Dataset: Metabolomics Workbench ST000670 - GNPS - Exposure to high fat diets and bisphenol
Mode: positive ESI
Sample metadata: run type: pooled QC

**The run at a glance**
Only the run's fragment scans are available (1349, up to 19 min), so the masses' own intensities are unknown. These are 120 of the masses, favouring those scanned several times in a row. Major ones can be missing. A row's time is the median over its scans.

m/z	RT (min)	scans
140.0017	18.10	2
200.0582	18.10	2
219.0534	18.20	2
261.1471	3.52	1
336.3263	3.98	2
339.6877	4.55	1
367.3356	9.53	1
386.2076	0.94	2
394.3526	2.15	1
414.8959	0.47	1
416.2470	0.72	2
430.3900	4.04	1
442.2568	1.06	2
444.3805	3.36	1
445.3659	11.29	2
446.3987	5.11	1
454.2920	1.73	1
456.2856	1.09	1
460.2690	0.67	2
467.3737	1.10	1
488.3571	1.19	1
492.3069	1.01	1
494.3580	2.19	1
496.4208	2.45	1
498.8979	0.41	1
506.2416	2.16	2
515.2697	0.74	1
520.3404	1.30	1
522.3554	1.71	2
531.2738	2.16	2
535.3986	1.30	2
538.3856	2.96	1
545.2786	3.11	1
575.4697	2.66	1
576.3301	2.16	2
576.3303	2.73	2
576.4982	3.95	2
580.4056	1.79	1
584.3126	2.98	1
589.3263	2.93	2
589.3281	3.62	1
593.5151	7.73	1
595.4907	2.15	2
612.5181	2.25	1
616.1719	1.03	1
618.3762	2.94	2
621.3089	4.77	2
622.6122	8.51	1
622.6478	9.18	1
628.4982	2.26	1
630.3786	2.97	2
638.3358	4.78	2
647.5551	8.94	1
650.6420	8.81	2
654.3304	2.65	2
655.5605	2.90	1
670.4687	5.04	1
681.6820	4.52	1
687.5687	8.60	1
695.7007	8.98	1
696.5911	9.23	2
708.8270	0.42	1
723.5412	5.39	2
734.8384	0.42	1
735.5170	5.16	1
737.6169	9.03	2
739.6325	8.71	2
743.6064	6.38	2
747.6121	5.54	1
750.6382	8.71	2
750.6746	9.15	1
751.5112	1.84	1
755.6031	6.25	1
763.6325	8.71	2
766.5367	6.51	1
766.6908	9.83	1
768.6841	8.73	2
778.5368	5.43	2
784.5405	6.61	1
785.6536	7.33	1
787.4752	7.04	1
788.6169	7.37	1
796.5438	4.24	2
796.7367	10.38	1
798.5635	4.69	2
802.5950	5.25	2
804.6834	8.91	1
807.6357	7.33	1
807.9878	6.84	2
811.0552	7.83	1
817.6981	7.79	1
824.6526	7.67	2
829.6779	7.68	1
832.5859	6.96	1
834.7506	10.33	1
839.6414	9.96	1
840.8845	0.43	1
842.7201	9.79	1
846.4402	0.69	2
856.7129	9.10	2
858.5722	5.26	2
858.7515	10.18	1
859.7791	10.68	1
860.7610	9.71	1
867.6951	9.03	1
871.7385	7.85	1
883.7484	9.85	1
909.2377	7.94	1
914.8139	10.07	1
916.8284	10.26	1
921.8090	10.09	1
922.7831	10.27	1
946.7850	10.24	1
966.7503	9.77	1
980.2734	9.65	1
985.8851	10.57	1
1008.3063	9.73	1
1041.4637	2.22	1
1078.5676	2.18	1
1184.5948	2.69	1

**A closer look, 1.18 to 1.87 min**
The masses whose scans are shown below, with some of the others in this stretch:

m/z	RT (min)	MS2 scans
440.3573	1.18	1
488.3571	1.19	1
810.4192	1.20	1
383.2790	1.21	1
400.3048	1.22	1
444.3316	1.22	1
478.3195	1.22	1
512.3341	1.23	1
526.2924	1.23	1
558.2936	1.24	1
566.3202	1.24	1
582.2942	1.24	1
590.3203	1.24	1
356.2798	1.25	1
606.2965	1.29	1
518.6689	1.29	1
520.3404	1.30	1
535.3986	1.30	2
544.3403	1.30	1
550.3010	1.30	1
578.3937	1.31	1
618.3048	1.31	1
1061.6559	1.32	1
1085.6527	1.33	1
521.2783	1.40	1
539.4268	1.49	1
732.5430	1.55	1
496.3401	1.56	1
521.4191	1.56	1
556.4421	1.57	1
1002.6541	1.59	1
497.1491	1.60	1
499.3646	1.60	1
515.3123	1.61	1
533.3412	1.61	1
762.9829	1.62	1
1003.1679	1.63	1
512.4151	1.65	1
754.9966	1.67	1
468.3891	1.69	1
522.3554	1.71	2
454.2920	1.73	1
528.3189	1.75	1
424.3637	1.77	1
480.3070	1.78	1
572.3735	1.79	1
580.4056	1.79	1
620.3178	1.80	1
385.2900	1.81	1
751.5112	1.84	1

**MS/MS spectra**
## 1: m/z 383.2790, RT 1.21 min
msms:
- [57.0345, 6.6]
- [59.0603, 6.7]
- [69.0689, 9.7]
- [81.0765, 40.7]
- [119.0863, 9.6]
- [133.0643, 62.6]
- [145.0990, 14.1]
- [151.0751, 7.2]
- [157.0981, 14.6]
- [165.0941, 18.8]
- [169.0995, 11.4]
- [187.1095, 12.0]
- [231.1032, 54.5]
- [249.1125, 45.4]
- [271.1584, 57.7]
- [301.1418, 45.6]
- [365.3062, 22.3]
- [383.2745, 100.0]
Best ion formula, uncertain: C22H39O5+. Another ion of the same compound would help confirm this.

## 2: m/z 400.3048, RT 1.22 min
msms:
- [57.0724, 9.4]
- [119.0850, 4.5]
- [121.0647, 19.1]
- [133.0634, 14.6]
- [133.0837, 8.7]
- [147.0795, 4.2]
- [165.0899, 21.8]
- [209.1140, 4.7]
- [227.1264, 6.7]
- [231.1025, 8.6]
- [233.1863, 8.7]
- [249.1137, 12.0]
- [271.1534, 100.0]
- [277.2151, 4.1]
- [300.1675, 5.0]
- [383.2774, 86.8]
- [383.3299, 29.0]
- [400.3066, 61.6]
Best ion formula, uncertain: C22H42NO5+. The call may need more than this one scan.
Assigned peaks:
  119.0850 C9H11+
  121.0647 C8H9O+
  147.0795 C10H11O+
  227.1264 C12H19O4+
  271.1534 C14H23O5+
  383.2774 C22H39O5+
  400.3066 precursor
Ranked candidates for C22H38O5 [M+NH4]+:
  Triton X-45(n=4), CC(C)(C)CC(C)(C)c1ccc(OCCOCCOCCOCCO)cc1 (0.35)
  none of these (0.65)

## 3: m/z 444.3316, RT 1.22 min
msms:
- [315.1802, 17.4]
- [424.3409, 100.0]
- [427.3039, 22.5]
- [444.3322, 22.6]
Ion formula C24H46NO6+; adduct and structure open. A better scan would help confirm this. Some main peaks are unassigned, so the spectrum may be mixed.

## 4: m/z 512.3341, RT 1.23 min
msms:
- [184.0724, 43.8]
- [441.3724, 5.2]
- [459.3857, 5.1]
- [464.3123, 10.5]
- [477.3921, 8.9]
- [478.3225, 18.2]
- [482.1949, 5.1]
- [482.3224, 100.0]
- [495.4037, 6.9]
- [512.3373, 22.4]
Best ion formula, uncertain: C24H51NO8P+. Likely class: Glycerophospholipids.
Assigned peaks:
  184.0724 C5H15NO4P+
  464.3123 C23H47NO6P+
  482.3224 C23H49NO7P+
  512.3373 precursor

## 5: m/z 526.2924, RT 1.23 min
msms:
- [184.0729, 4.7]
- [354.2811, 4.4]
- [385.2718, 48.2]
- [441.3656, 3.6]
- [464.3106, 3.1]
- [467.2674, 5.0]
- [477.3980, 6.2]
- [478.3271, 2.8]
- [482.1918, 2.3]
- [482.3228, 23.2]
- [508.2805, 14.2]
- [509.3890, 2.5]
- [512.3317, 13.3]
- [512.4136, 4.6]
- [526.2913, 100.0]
Ion formula C27H45NO7P+; adduct and structure open.

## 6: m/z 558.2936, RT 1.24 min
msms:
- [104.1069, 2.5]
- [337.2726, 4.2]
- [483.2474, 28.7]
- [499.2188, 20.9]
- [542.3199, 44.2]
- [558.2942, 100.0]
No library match. No confident formula. Neutral losses: C3H9N to 499.2188. Small ions: 104.1069 C5H14NO+.

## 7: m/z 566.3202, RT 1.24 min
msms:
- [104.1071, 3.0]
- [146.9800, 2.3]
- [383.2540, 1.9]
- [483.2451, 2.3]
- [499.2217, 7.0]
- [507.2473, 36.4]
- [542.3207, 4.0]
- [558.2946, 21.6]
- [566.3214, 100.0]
C28H50NNaO7P+; most likely C28H50NO7P as [M+Na]+. No structure assigned. Likely class: Glycerophospholipids.
Assigned peaks:
  104.1071 C5H14NO+
  507.2473 C25H41NaO7P+
  566.3214 precursor

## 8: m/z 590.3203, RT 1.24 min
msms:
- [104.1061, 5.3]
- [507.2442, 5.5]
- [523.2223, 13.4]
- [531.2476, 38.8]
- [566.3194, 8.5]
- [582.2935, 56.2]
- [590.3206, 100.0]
Best ion formula, uncertain: C30H50NNaO7P+.

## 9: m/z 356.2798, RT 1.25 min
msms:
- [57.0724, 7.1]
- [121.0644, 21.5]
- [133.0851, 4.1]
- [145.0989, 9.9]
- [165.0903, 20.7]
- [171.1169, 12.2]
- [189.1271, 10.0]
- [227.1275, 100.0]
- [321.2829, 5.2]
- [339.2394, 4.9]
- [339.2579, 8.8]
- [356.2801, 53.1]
[M+NH4]+ of C20H34O4; best candidate, uncertain: CC(C)(C)CC(C)(C)c1ccc(OCCOCCOCCO)cc1.
Assigned peaks:
  121.0644 C8H9O+
  165.0903 C10H13O2+
  171.1169 C13H15+
  189.1271 C13H17O+
  227.1275 C12H19O4+
  356.2801 precursor
Ranked candidates for C20H34O4 [M+NH4]+:
  CC(C)(C)CC(C)(C)c1ccc(OCCOCCOCCO)cc1 (0.61)
  CCCCCC(C)(C)c1ccc(OCCOCCOCCO)cc1 (0.06)
  none of these (0.33)

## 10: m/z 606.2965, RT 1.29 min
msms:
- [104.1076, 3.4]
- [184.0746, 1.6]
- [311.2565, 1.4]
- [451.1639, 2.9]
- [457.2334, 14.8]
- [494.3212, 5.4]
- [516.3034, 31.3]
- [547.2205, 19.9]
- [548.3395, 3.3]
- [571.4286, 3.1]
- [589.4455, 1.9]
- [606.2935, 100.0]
A weak lead: LPC 22:6, C30H50NO7P, [M+K]+. Another ion of the same compound would help confirm this.
Assigned peaks:
  104.1076 C5H14NO+
  311.2565 C19H35O3+
  451.1639 C21H33KO6P+
  516.3034 C28H48KNO3P+
  547.2205 C27H41KO7P+
  606.2935 precursor

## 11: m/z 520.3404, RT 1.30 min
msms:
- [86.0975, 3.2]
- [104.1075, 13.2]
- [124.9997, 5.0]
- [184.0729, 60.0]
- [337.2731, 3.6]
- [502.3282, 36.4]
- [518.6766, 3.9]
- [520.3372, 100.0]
LPC 18:2, C26H50NO7P, [M+H]+; lysophosphatidylcholine by its class-specific fragments.
Assigned peaks:
  86.0975 C5H12N+
  104.1075 C5H14NO+
  124.9997 C2H6O4P+
  184.0729 C5H15NO4P+
  337.2731 C21H37O3+
  502.3282 C26H49NO6P+
  520.3372 precursor

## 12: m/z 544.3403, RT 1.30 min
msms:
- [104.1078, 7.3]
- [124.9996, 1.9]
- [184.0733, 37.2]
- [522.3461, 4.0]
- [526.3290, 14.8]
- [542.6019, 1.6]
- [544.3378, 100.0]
Comes out with scan 7, and together they fit one molecule, C28H50NO7P, as [M+Na]+ there and [M+H]+ here. LPC 20:4, C28H50NO7P, [M+H]+; lysophosphatidylcholine by its class-specific fragments.
Assigned peaks:
  104.1078 C5H14NO+
  124.9996 C2H6O4P+
  184.0733 C5H15NO4P+
  526.3290 C28H49NO6P+
  544.3378 precursor

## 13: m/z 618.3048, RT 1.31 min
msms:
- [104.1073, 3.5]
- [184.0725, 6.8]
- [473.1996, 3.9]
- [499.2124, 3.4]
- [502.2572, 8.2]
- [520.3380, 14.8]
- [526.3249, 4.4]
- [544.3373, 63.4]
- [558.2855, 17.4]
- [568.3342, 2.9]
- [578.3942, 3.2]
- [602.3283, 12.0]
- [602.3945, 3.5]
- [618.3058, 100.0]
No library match. No confident formula. Neutral losses: C2H4O2 to 558.2855. Small ions: 104.1073 C5H14NO+.

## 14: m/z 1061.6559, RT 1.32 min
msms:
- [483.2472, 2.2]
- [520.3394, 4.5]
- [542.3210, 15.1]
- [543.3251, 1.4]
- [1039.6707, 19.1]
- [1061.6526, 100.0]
Comes out with scan 11, and together they fit one molecule, C26H50NO7P, as [M+H]+ there and [2M+Na]+ here. That would make the ion C52H100N2NaO14P2+.

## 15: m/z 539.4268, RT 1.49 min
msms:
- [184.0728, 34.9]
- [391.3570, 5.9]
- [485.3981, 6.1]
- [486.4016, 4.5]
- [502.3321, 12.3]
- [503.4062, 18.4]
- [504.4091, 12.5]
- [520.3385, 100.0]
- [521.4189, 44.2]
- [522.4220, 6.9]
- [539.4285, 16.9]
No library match. No confident formula. Neutral losses: H2O to 521.4189, 2 H2O to 503.4062.

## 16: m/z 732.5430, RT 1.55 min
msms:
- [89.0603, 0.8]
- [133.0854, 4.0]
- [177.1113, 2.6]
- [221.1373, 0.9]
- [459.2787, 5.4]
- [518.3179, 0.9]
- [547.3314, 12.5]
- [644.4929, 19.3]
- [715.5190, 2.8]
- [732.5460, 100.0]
Best ion formula, uncertain: C36H78NO13+.
Assigned peaks:
  89.0603 C4H9O2+
  133.0854 C6H13O3+
  177.1113 C8H17O4+
  221.1373 C10H21O5+
  459.2787 C20H43O11+
  518.3179 C22H48NO12+
  547.3314 C24H51O13+
  715.5190 C36H75O13+
  732.5460 precursor

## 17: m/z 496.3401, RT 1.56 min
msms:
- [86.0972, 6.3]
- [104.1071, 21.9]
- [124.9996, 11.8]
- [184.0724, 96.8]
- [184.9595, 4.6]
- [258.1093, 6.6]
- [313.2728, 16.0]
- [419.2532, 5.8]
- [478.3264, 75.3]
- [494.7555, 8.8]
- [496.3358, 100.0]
[M+H]+ of LPC 16:0, C24H50NO7P (rule-based lipid annotation).
Assigned peaks:
  86.0972 C5H12N+
  104.1071 C5H14NO+
  124.9996 C2H6O4P+
  184.0724 C5H15NO4P+
  258.1093 C8H21NO6P+
  313.2728 C19H37O3+
  419.2532 C21H40O6P+
  478.3264 C24H49NO6P+
  496.3358 precursor

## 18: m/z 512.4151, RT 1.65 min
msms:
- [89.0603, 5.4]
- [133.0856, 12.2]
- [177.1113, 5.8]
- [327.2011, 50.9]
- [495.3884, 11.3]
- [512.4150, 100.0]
C26H58NO8+; most likely C26H54O8 as [M+NH4]+. No structure assigned. Likely class: Organooxygen compounds.
Assigned peaks:
  89.0603 C4H9O2+
  133.0856 C6H13O3+
  177.1113 C8H17O4+
  327.2011 C14H31O8+
  495.3884 C26H55O8+
  512.4150 precursor
Ranked candidates for C26H54O8 [M+NH4]+:
  Dodecylheptaglycol, CCCCCCCCCCCCOCCOCCOCCOCCOCCOCCOCCO (0.18)
  CCCCCCCCCCC(C)OCCOCCOCCOCCOCCOCCOCCO (in silico) (0.07)
  CCCCCCCC(CCCC)OCCOCCOCCOCCOCCOCCOCCO (0.06)
  none of these (0.69)

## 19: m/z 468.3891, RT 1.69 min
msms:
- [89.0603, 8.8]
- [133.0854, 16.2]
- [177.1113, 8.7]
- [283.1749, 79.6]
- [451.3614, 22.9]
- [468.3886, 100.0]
C24H54NO7+; most likely C24H50O7 as [M+NH4]+. No structure assigned. Likely class: Organooxygen compounds.
Assigned peaks:
  283.1749 C12H27O7+
  451.3614 C24H51O7+
  468.3886 precursor
Ranked candidates for C24H50O7 [M+NH4]+:
  Hexaethylene glycol monododecyl ether, CCCCCCCCCCCCOCCOCCOCCOCCOCCOCCO (0.45)
  CCCCCCCCCCC(C)OCCOCCOCCOCCOCCOCCO (in silico) (0.04)
  CCCCCCCC(CCCC)OCCOCCOCCOCCOCCOCCO (0.03)
  none of these (0.48)

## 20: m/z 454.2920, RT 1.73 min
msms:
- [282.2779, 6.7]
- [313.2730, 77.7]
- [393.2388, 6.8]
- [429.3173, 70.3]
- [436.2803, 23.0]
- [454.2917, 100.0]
LPE 16:0, C21H44NO7P, [M+H]+; lysophosphatidylethanolamine by its class-specific fragments.
Assigned peaks:
  282.2779 C18H36NO+
  313.2730 C19H37O3+
  393.2388 C19H38O6P+
  436.2803 C21H43NO6P+
  454.2917 precursor

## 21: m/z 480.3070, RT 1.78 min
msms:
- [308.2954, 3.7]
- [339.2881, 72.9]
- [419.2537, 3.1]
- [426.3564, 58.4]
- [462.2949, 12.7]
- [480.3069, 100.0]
Lipid: LPE 18:1 (C23H46NO7P, [M+H]+).
Assigned peaks:
  308.2954 C20H38NO+
  339.2881 C21H39O3+
  419.2537 C21H40O6P+
  480.3069 precursor

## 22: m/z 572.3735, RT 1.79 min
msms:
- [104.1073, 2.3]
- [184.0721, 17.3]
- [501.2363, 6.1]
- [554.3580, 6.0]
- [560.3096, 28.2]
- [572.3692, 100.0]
Ion formula C30H55NO7P+; adduct and structure open.

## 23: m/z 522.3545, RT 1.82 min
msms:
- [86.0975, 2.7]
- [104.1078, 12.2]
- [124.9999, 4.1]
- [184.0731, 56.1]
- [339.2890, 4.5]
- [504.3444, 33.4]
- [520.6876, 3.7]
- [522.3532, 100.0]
[M+H]+ of LPC 18:1, C26H52NO7P (rule-based lipid annotation).
Assigned peaks:
  86.0975 C5H12N+
  104.1078 C5H14NO+
  124.9999 C2H6O4P+
  184.0731 C5H15NO4P+
  339.2890 C21H39O3+
  504.3444 C26H51NO6P+
  522.3532 precursor

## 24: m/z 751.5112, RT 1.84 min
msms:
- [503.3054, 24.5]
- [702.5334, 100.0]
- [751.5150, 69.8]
Best ion formula, uncertain: C37H76NaO13+. Another ion of the same compound would help confirm this. Some main peaks are unassigned, so the spectrum may be mixed.

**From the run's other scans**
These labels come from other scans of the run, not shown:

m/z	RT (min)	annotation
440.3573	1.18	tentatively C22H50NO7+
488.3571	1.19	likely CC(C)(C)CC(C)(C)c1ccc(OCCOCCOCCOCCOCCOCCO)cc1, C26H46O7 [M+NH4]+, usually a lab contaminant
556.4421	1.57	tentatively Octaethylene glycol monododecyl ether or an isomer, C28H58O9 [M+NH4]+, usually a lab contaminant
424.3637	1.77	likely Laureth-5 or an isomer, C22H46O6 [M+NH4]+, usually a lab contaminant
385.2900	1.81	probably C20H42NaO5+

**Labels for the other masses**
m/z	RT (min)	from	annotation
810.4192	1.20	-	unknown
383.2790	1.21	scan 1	tentatively C22H39O5+
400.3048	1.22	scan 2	tentatively C22H42NO5+, in a PEG-type series, so probably a contaminant
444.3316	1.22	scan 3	probably C24H46NO6+ (the spectrum may be mixed), in a PEG-type series, so probably a contaminant
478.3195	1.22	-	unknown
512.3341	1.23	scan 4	tentatively C24H51NO8P+
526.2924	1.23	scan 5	probably C27H45NO7P+
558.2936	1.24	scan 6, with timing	probably [M+K]+ of the molecule that gives 520.3404 (LPC 18:2)
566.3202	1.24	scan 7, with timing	probably [M+Na]+ of the molecule that gives 544.3403 (LPC 20:4)
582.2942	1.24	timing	probably [M+K]+ of the molecule that gives 544.3403 (LPC 20:4)
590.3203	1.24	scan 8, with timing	probably [M+Na]+ of the molecule that gives 606.2965 (tentatively LPC 22:6)
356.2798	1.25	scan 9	tentatively CC(C)(C)CC(C)(C)c1ccc(OCCOCCOCCO)cc1, C20H34O4 [M+NH4]+, usually a lab contaminant
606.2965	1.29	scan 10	tentatively LPC 22:6, C30H50NO7P [M+K]+
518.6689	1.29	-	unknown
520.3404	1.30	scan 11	LPC 18:2, C26H50NO7P [M+H]+
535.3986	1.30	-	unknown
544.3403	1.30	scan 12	LPC 20:4, C28H50NO7P [M+H]+
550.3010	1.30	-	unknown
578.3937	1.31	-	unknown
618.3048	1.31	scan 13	unknown
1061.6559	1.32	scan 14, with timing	probably [2M+Na]+ of the molecule that gives 520.3404 (LPC 18:2)
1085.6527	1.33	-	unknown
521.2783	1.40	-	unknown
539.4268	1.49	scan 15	unknown
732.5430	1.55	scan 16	tentatively C36H78NO13+
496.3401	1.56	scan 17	LPC 16:0, C24H50NO7P [M+H]+
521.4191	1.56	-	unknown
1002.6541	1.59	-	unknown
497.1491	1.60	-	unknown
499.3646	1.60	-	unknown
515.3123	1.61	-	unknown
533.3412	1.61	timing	probably [M+K]+ of the molecule that gives 512.4151 (C26H54O8), in a PEG-type series, so probably a contaminant
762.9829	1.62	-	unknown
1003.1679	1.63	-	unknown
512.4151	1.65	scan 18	probably C26H54O8 [M+NH4]+, in a PEG-type series, so probably a contaminant
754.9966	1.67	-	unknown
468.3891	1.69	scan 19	probably C24H50O7 [M+NH4]+, in a PEG-type series, so probably a contaminant
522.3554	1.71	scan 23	LPC 18:1, C26H52NO7P [M+H]+
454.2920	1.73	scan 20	LPE 16:0, C21H44NO7P [M+H]+
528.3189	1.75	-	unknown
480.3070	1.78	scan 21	LPE 18:1, C23H46NO7P [M+H]+
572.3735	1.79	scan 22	probably C30H55NO7P+
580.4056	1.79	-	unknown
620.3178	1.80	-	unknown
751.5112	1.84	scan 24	tentatively C37H76NaO13+ (the spectrum may be mixed)

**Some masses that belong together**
- At 1.29 min, 2 masses probably come from one molecule, tentatively LPC 22:6 (C30H50NO7P): 606.2965 [M+K]+ and 590.3203 [M+Na]+.
- At 1.30 min, 3 masses probably come from one molecule, LPC 18:2 (C26H50NO7P): 520.3404 [M+H]+, 558.2936 [M+K]+ and 1061.6559 [2M+Na]+.
- At 1.30 min, 3 masses probably come from one molecule, LPC 20:4 (C28H50NO7P): 544.3403 [M+H]+, 566.3202 [M+Na]+ and 582.2942 [M+K]+.
- At 1.65 min, 2 masses probably come from one molecule, C26H54O8, in a PEG-type series, so probably a contaminant: 512.4151 [M+NH4]+ and 533.3412 [M+K]+.